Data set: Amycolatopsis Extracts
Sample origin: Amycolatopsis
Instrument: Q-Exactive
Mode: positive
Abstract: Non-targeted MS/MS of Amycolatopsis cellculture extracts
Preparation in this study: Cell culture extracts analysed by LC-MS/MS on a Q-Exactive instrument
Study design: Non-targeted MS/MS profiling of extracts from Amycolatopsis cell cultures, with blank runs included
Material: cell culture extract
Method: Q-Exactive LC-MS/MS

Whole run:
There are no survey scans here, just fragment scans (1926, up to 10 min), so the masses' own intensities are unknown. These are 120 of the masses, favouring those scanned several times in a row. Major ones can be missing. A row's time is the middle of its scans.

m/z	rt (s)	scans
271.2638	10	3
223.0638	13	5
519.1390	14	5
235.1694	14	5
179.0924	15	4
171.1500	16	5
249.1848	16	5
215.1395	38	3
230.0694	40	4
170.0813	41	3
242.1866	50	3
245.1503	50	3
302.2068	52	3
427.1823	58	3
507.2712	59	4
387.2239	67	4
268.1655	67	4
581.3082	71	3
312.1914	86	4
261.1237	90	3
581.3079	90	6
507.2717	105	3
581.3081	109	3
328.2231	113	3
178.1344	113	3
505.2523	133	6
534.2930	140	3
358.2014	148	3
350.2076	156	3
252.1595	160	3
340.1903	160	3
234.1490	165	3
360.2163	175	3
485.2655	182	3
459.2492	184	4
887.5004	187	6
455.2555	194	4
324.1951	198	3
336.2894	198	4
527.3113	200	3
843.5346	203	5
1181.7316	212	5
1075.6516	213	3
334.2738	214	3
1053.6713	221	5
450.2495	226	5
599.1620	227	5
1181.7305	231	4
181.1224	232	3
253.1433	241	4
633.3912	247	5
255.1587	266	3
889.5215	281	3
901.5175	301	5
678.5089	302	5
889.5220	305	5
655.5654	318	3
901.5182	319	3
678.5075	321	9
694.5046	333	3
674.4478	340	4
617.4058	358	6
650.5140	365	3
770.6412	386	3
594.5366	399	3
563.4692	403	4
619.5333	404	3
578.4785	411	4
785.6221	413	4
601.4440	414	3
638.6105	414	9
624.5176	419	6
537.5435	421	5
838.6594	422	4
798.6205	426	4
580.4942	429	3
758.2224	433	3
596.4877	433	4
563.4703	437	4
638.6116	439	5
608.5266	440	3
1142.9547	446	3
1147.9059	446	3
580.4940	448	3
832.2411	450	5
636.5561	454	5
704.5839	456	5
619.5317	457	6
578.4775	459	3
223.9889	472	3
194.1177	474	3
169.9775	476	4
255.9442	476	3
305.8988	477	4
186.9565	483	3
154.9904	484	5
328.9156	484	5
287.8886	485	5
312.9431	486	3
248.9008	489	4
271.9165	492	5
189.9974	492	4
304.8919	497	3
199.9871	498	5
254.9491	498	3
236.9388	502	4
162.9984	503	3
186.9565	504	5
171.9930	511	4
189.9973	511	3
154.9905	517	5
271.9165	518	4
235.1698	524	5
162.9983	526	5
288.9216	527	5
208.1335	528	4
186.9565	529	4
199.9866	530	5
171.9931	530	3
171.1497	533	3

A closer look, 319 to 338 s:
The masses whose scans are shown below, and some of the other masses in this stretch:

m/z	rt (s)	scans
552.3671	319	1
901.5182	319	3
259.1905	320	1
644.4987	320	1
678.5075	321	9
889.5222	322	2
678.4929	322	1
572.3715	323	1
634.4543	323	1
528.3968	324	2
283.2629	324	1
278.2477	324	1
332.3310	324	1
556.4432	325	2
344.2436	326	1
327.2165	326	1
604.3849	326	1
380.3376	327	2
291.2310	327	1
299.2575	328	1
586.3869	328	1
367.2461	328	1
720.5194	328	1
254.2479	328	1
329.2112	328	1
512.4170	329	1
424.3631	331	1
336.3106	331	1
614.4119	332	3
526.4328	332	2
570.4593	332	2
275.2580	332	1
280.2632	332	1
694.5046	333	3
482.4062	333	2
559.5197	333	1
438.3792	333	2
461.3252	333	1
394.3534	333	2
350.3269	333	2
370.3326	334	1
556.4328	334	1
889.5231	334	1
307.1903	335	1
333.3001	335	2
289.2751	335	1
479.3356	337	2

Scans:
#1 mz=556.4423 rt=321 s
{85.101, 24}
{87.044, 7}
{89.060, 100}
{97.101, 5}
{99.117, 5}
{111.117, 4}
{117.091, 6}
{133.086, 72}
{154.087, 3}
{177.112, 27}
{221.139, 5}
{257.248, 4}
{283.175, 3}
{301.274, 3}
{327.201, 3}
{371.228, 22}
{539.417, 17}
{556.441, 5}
Tentatively Octaethylene glycol monododecyl ether, CCCCCCCCCCCCOCCOCCOCCOCCOCCOCCOCCOCCO or a related isomer (C28H58O9, [M+NH4]+). Likely class: Organooxygen compounds.
Annotated peaks:
  85.101 C6H13+
  87.044 C4H7O2+
  89.060 C4H9O2+
  97.101 C7H13+
  99.117 C7H15+
  111.117 C8H15+
  117.091 C6H13O2+
  133.086 C6H13O3+
  177.112 C8H17O4+
  221.139 C10H21O5+
  257.248 C16H33O2+
  371.228 C16H35O9+
  539.417 C28H59O9+ (loss of NH3)
  556.441 C28H62NO9+ precursor

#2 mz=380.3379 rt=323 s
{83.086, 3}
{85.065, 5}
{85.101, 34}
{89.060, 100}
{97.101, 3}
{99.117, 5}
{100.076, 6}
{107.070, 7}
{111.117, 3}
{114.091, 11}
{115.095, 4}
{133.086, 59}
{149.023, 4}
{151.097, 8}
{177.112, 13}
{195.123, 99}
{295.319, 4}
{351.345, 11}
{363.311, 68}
[M+NH4]+ of C20H42O5; probably 3,6,9,12-Tetraoxatetracosan-1-ol, CCCCCCCCCCCCOCCOCCOCCOCCO or a near isomer. Likely class: Organooxygen compounds.
Annotated peaks:
  85.065 C5H9O+
  85.101 C6H13+
  99.117 C7H15+
  107.070 C4H11O3+
  151.097 C6H15O4+
  195.123 C8H19O5+
  363.311 C20H43O5+ (loss of NH3)

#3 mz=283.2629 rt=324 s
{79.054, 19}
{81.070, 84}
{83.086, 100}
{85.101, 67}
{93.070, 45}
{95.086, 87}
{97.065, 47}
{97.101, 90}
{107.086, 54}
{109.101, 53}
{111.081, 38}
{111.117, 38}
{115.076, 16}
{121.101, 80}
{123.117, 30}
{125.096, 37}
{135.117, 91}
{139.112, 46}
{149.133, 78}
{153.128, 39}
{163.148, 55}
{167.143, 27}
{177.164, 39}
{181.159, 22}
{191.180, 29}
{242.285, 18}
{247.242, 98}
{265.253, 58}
The ion is C18H35O2+. Possibly formed in the source.
Annotated peaks:
  79.054 C6H7+
  81.070 C6H9+
  83.086 C6H11+
  85.101 C6H13+
  93.070 C7H9+
  95.086 C7H11+
  97.065 C6H9O+
  97.101 C7H13+
  107.086 C8H11+
  109.101 C8H13+
  111.081 C7H11O+
  111.117 C8H15+
  115.076 C6H11O2+
  121.101 C9H13+
  123.117 C9H15+
  125.096 C8H13O+
  135.117 C10H15+
  139.112 C9H15O+
  149.133 C11H17+
  153.128 C10H17O+
  167.143 C11H19O+
  181.159 C12H21O+
  247.242 C18H31+ (loss of 2 H2O)
  265.253 C18H33O+ (loss of H2O)

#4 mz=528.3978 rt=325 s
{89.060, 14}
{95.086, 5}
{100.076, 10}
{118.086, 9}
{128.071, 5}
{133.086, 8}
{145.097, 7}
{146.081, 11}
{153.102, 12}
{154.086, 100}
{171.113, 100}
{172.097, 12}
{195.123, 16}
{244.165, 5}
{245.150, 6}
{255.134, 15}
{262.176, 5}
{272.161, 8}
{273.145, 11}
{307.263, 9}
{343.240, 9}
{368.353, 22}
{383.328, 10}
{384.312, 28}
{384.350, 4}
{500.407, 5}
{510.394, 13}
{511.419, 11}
Low-mass fragments fit 146.081 C6H12NO3+, 145.097 C6H13N2O2+, 118.086 C5H12NO2+, 89.060 C4H9O2+. No formula scored well. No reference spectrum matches.

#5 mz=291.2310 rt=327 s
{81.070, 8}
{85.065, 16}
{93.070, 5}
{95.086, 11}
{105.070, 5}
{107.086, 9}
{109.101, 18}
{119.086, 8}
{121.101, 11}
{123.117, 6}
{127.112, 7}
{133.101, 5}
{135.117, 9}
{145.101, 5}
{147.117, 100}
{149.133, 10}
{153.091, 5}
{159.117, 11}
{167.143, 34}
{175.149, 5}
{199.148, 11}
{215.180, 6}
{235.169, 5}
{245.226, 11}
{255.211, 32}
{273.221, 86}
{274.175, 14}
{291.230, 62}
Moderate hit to Androsterone, CC12CCC3C(CCC4CC(O)CCC43C)C1CCC2=O; C19H30O2 as [M+H]+. The formula is firmer than the structure. Alternative with the same formula: Dihydrotestosterone (CC12CCC3C(CCC4CC(=O)CCC43C)C1CCC2O). Class: Steroids and steroid derivatives.
Annotated peaks:
  81.070 C6H9+
  93.070 C7H9+
  95.086 C7H11+
  105.070 C8H9+
  107.086 C8H11+
  109.101 C8H13+
  119.086 C9H11+
  121.101 C9H13+
  133.101 C10H13+
  135.117 C10H15+
  145.101 C11H13+
  147.117 C11H15+
  149.133 C11H17+
  159.117 C12H15+
  175.149 C13H19+
  215.180 C16H23+ (loss of C3H8O2)
  255.211 C19H27+ (loss of 2 H2O)
  273.221 C19H29O+ (loss of H2O)
  291.230 C19H31O2+ precursor

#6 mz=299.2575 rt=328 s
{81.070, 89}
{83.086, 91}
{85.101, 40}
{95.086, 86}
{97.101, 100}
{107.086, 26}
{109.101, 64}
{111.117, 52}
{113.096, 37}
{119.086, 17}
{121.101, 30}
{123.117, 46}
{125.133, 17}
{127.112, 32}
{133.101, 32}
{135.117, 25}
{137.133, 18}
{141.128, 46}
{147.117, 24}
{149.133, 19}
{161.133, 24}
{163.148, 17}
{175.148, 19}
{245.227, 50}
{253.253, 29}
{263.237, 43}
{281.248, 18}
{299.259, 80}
The ion is C18H35O3+.
Annotated peaks:
  81.070 C6H9+
  83.086 C6H11+
  85.101 C6H13+
  95.086 C7H11+
  97.101 C7H13+
  107.086 C8H11+
  109.101 C8H13+
  111.117 C8H15+
  113.096 C7H13O+
  119.086 C9H11+
  121.101 C9H13+
  123.117 C9H15+
  125.133 C9H17+
  127.112 C8H15O+
  133.101 C10H13+
  135.117 C10H15+
  137.133 C10H17+
  141.128 C9H17O+
  147.117 C11H15+
  149.133 C11H17+
  161.133 C12H17+
  163.148 C12H19+
  245.227 C18H29+ (loss of 3 H2O)
  253.253 C17H33O+ (loss of CH2O2)
  263.237 C18H31O+ (loss of 2 H2O)
  281.248 C18H33O2+ (loss of H2O)
  299.259 C18H35O3+ precursor

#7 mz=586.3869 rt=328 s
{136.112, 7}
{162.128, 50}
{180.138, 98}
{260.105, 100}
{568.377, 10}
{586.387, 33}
Ranked ion formulas (unconfirmed): C31H57NO7P+, score 0.82; C33H52N3O6+, score 0.11. If right, neutral C31H56NO7P, [M+H]+. Assuming C31H57NO7P+: fragments: 568.377 C31H55NO6P+, 260.105 C11H19NO4P+, 180.138 C11H18NO+, 162.128 C11H16N+, 136.112 C9H14N+. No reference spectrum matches.

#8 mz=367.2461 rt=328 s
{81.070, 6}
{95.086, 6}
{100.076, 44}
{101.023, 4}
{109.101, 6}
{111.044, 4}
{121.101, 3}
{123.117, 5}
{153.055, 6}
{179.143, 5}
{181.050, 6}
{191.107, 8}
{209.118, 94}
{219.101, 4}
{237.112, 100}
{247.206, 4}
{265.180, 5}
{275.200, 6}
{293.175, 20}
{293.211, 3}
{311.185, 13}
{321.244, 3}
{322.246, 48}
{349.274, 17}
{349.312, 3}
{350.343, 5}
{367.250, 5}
The ion is C19H36NaO5+. Another ion of the same compound would help confirm this. Some main peaks are unassigned, so the spectrum may be mixed.

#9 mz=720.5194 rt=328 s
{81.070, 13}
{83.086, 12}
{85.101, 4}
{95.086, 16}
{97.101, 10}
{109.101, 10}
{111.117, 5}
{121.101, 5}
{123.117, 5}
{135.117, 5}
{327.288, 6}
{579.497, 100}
The ion is C38H75NO9P+. Likely class: Glycerophospholipids.
Annotated peaks:
  81.070 C6H9+
  83.086 C6H11+
  85.101 C6H13+
  95.086 C7H11+
  97.101 C7H13+
  109.101 C8H13+
  111.117 C8H15+
  121.101 C9H13+
  123.117 C9H15+
  135.117 C10H15+
  327.288 C20H39O3+
  579.497 C36H67O5+

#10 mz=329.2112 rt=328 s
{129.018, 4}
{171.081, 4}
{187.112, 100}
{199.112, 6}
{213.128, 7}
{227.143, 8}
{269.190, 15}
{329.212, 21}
Ion C21H29O3+, likely [M+H]+ of C21H28O3; structure open. Likely class: Prenol lipids.
Annotated peaks:
  171.081 C12H11O+
  187.112 C13H15O+
  199.112 C14H15O+
  213.128 C15H17O+
  227.143 C16H19O+
  269.190 C19H25O+ (loss of C2H4O2)
  329.212 C21H29O3+ precursor
Ranked candidates for C21H28O3 [M+H]+:
  methyl 7-oxodehydroabietate, COC(=O)C1(C)CCCC2(C)c3ccc(C(C)C)cc3C(=O)CC12 (0.49)
  COC(=O)C1(C)CCCC2(C)c3cc(O)c(C(C)C)cc3C=CC12 (0.14)
  C=C(C)c1cc(O)cc2c1CCC1C(C)(C(=O)OC)CCCC21C (0.06)
  none of these (0.31)

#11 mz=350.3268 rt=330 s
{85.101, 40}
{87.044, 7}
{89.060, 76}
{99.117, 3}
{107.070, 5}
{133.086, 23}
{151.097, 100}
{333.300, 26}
Tentatively 2-[2-(2-tridecoxyethoxy)ethoxy]ethanol, CCCCCCCCCCCCCOCCOCCOCCO or a related isomer (C19H40O4, [M+NH4]+). Likely class: Organooxygen compounds.
Annotated peaks:
  85.101 C6H13+
  87.044 C4H7O2+
  107.070 C4H11O3+
  151.097 C6H15O4+
  333.300 C19H41O4+ (loss of NH3)

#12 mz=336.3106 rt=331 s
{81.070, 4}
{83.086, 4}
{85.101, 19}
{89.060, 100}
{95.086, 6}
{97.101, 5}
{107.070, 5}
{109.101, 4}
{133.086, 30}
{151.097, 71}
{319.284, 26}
[M+NH4]+ of C18H38O4; probably Triethylene Glycol Monododecyl Ether, CCCCCCCCCCCCOCCOCCOCCO or a near isomer. Likely class: Organooxygen compounds.
Annotated peaks:
  81.070 C6H9+
  83.086 C6H11+
  85.101 C6H13+
  95.086 C7H11+
  97.101 C7H13+
  107.070 C4H11O3+
  109.101 C8H13+
  151.097 C6H15O4+
  319.284 C18H39O4+ (loss of NH3)

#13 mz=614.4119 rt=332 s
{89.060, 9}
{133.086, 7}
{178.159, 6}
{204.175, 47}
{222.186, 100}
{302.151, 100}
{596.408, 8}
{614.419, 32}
Low-mass fragments fit 89.060 C4H9O2+. Ranked ion formulas (unconfirmed): C29H60NO12+, score 0.47. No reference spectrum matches.

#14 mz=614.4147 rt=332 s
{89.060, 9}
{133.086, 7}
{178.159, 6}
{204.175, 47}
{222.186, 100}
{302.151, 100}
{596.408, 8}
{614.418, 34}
Low-mass fragments fit 89.060 C4H9O2+. Ranked ion formulas (unconfirmed): C31H62NNaO7P+, score 0.28; C35H56N3O6+, score 0.13. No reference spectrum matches.

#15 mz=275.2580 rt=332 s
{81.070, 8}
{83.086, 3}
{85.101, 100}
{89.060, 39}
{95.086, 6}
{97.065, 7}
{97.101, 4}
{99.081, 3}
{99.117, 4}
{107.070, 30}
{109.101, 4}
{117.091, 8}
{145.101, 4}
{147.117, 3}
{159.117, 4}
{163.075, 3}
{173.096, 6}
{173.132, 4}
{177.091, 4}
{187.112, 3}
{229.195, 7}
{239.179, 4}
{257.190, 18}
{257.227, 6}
Ion C16H35O3+, likely [M+H]+ of C16H34O3; structure open.
Annotated peaks:
  81.070 C6H9+
  85.101 C6H13+
  95.086 C7H11+
  97.065 C6H9O+
  97.101 C7H13+
  107.070 C4H11O3+
  117.091 C6H13O2+

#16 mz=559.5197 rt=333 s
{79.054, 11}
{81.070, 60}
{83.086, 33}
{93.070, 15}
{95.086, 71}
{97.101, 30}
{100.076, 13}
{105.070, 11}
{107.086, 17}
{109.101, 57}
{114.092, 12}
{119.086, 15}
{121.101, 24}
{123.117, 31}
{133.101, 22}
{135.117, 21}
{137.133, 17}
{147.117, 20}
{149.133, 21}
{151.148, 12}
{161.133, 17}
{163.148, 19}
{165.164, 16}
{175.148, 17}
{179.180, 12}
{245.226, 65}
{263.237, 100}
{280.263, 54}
The ion is C36H67N2O2+.
Annotated peaks:
  79.054 C6H7+
  81.070 C6H9+
  83.086 C6H11+
  93.070 C7H9+
  95.086 C7H11+
  97.101 C7H13+
  100.076 C5H10NO+
  105.070 C8H9+
  107.086 C8H11+
  109.101 C8H13+
  114.092 C6H12NO+
  119.086 C9H11+
  121.101 C9H13+
  123.117 C9H15+
  133.101 C10H13+
  135.117 C10H15+
  137.133 C10H17+
  147.117 C11H15+
  149.133 C11H17+
  151.148 C11H19+
  161.133 C12H17+
  163.148 C12H19+
  165.164 C12H21+
  175.148 C13H19+
  179.180 C13H23+
  245.226 C18H29+
  263.237 C18H31O+
  280.263 C18H34NO+

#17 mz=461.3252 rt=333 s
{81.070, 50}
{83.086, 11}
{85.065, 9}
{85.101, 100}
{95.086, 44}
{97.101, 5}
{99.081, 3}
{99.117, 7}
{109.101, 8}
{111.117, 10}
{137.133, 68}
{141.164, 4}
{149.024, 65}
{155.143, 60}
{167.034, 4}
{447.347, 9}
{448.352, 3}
Low-mass fragments fit 137.133 C10H17+, 111.117 C8H15+, 109.101 C8H13+, 99.117 C7H15+, 95.086 C7H11+, 85.101 C6H13+, 85.065 C5H9O+, 83.086 C6H11+, 81.070 C6H9+. Ranked ion formulas (unconfirmed): C28H45O5+, score 0.37. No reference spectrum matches. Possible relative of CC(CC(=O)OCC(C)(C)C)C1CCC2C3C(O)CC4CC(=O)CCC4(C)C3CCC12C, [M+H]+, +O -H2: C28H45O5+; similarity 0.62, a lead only.

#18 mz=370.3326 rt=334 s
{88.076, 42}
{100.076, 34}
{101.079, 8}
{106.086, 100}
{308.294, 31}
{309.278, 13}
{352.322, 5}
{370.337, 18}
Probably FA 18:1 amide of diethanolamine, C22H43NO3, as [M+H]+.
Annotated peaks:
  88.076 C4H10NO+
  100.076 C5H10NO+
  106.086 C4H12NO2+
  308.294 C20H38NO+ (loss of C2H6O2)
  309.278 C20H37O2+ (loss of C2H7NO)
  352.322 C22H42NO2+ (loss of H2O)

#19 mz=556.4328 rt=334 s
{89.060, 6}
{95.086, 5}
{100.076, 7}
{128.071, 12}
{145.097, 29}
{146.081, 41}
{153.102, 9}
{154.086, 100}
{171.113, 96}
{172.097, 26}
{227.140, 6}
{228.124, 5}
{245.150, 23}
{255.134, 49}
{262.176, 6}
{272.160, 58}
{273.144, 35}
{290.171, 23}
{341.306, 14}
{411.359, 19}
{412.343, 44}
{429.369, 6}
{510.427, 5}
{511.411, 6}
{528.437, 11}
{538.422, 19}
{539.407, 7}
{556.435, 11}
Ion C30H58N3O6+, likely [M+H]+ of C30H57N3O6; structure open.
Annotated peaks:
  95.086 C7H11+
  100.076 C5H10NO+
  128.071 C6H10NO2+
  145.097 C6H13N2O2+
  146.081 C6H12NO3+
  153.102 C8H13N2O+
  154.086 C8H12NO2+
  171.113 C8H15N2O2+
  172.097 C8H14NO3+
  227.140 C11H19N2O3+
  228.124 C11H18NO4+
  245.150 C11H21N2O4+
  255.134 C12H19N2O4+
  262.176 C11H24N3O4+
  272.160 C12H22N3O4+
  273.144 C12H21N2O5+
  290.171 C12H24N3O5+
  341.306 C21H41O3+
  411.359 C24H47N2O3+
  412.343 C24H46NO4+
  429.369 C24H49N2O4+
  510.427 C29H56N3O4+ (loss of CH2O2)
  511.411 C29H55N2O5+ (loss of CH3NO)
  528.437 C29H58N3O5+ (loss of CO)
  538.422 C30H56N3O5+ (loss of H2O)
  539.407 C30H55N2O6+ (loss of NH3)
  556.435 C30H58N3O6+ precursor

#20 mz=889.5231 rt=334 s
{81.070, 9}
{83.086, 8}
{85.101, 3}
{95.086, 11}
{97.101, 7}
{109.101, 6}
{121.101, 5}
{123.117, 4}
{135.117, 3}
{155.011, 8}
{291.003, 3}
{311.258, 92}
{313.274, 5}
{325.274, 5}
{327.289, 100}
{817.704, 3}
Low-mass fragments fit 109.101 C8H13+, 97.101 C7H13+, 95.086 C7H11+, 83.086 C6H11+, 81.070 C6H9+. No formula scored well. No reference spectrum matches.

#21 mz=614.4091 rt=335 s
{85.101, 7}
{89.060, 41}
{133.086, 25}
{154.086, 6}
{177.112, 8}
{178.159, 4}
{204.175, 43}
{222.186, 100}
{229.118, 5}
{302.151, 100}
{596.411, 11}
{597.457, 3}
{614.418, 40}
Low-mass fragments fit 89.060 C4H9O2+, 85.101 C6H13+. Commonly read as 89.060 (polyethylene glycol unit), though other structures fit. No formula scored well. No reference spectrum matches.

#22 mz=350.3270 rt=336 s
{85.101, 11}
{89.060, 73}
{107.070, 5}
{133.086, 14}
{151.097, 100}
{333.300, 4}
Tentatively 2-[2-(2-tridecoxyethoxy)ethoxy]ethanol, CCCCCCCCCCCCCOCCOCCOCCO or a related isomer (C19H40O4, [M+NH4]+). Likely class: Organooxygen compounds.
Annotated peaks:
  85.101 C6H13+
  107.070 C4H11O3+
  151.097 C6H15O4+

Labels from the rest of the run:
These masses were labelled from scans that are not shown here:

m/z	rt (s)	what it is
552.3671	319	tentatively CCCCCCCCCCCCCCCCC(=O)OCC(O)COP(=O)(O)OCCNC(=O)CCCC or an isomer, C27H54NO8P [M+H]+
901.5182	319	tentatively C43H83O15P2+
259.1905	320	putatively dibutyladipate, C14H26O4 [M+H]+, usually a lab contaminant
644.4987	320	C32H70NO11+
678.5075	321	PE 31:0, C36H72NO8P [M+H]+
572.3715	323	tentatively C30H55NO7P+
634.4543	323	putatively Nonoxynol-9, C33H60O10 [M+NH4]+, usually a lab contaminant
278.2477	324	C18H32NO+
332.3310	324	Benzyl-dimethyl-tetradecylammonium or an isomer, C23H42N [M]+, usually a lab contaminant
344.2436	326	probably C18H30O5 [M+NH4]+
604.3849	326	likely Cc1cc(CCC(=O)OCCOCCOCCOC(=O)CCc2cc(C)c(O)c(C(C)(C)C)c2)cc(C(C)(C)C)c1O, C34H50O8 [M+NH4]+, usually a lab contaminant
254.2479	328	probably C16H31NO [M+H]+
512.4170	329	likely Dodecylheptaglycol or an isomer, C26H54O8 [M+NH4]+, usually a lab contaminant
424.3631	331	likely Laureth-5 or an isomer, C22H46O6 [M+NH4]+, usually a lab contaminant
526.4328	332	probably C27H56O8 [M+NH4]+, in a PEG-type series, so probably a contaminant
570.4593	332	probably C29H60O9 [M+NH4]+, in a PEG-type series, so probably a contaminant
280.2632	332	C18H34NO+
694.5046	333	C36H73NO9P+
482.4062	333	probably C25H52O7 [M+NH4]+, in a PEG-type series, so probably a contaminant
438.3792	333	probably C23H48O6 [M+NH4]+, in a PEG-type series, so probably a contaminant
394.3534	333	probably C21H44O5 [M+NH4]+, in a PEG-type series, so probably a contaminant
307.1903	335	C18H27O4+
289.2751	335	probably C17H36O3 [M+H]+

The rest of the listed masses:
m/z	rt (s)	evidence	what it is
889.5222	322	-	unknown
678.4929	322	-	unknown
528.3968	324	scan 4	unknown
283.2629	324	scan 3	C18H35O2+
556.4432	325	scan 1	tentatively Octaethylene glycol monododecyl ether or an isomer, C28H58O9 [M+NH4]+, usually a lab contaminant
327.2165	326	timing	probably [M+H]+ of the molecule that gives 344.2436 (C18H30O5)
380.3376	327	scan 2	likely 3,6,9,12-Tetraoxatetracosan-1-ol or an isomer, C20H42O5 [M+NH4]+, usually a lab contaminant
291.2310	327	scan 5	tentatively Androsterone or an isomer, C19H30O2 [M+H]+
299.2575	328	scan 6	C18H35O3+
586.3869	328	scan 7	unknown
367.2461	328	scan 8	probably C19H36NaO5+ (the spectrum may be mixed)
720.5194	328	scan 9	C38H75NO9P+
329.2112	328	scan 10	probably C21H28O3 [M+H]+
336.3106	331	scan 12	likely Triethylene Glycol Monododecyl Ether or an isomer, C18H38O4 [M+NH4]+, usually a lab contaminant
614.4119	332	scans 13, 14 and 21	unknown
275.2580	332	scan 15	probably C16H34O3 [M+H]+
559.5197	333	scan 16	C36H67N2O2+
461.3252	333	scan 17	unknown
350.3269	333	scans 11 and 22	tentatively 2-[2-(2-tridecoxyethoxy)ethoxy]ethanol or an isomer, C19H40O4 [M+NH4]+, usually a lab contaminant
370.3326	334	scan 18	likely FA 18:1 amide of diethanolamine, C22H43NO3 [M+H]+, usually a lab contaminant
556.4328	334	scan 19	probably C30H57N3O6 [M+H]+
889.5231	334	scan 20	unknown
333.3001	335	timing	probably [M+H]+ of the molecule that gives 350.3269 (tentatively 2-[2-(2-tridecoxyethoxy)ethoxy]ethanol or an isomer), usually a lab contaminant
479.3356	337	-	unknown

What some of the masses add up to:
- At 326 s, 2 masses probably come from one molecule, C18H30O5: 344.2436 [M+NH4]+ and 327.2165 [M+H]+.
- At 333 s, 2 masses probably come from one molecule, tentatively 2-[2-(2-tridecoxyethoxy)ethoxy]ethanol or an isomer (C19H40O4), usually a lab contaminant: 350.3269 [M+NH4]+ and 333.3001 [M+H]+.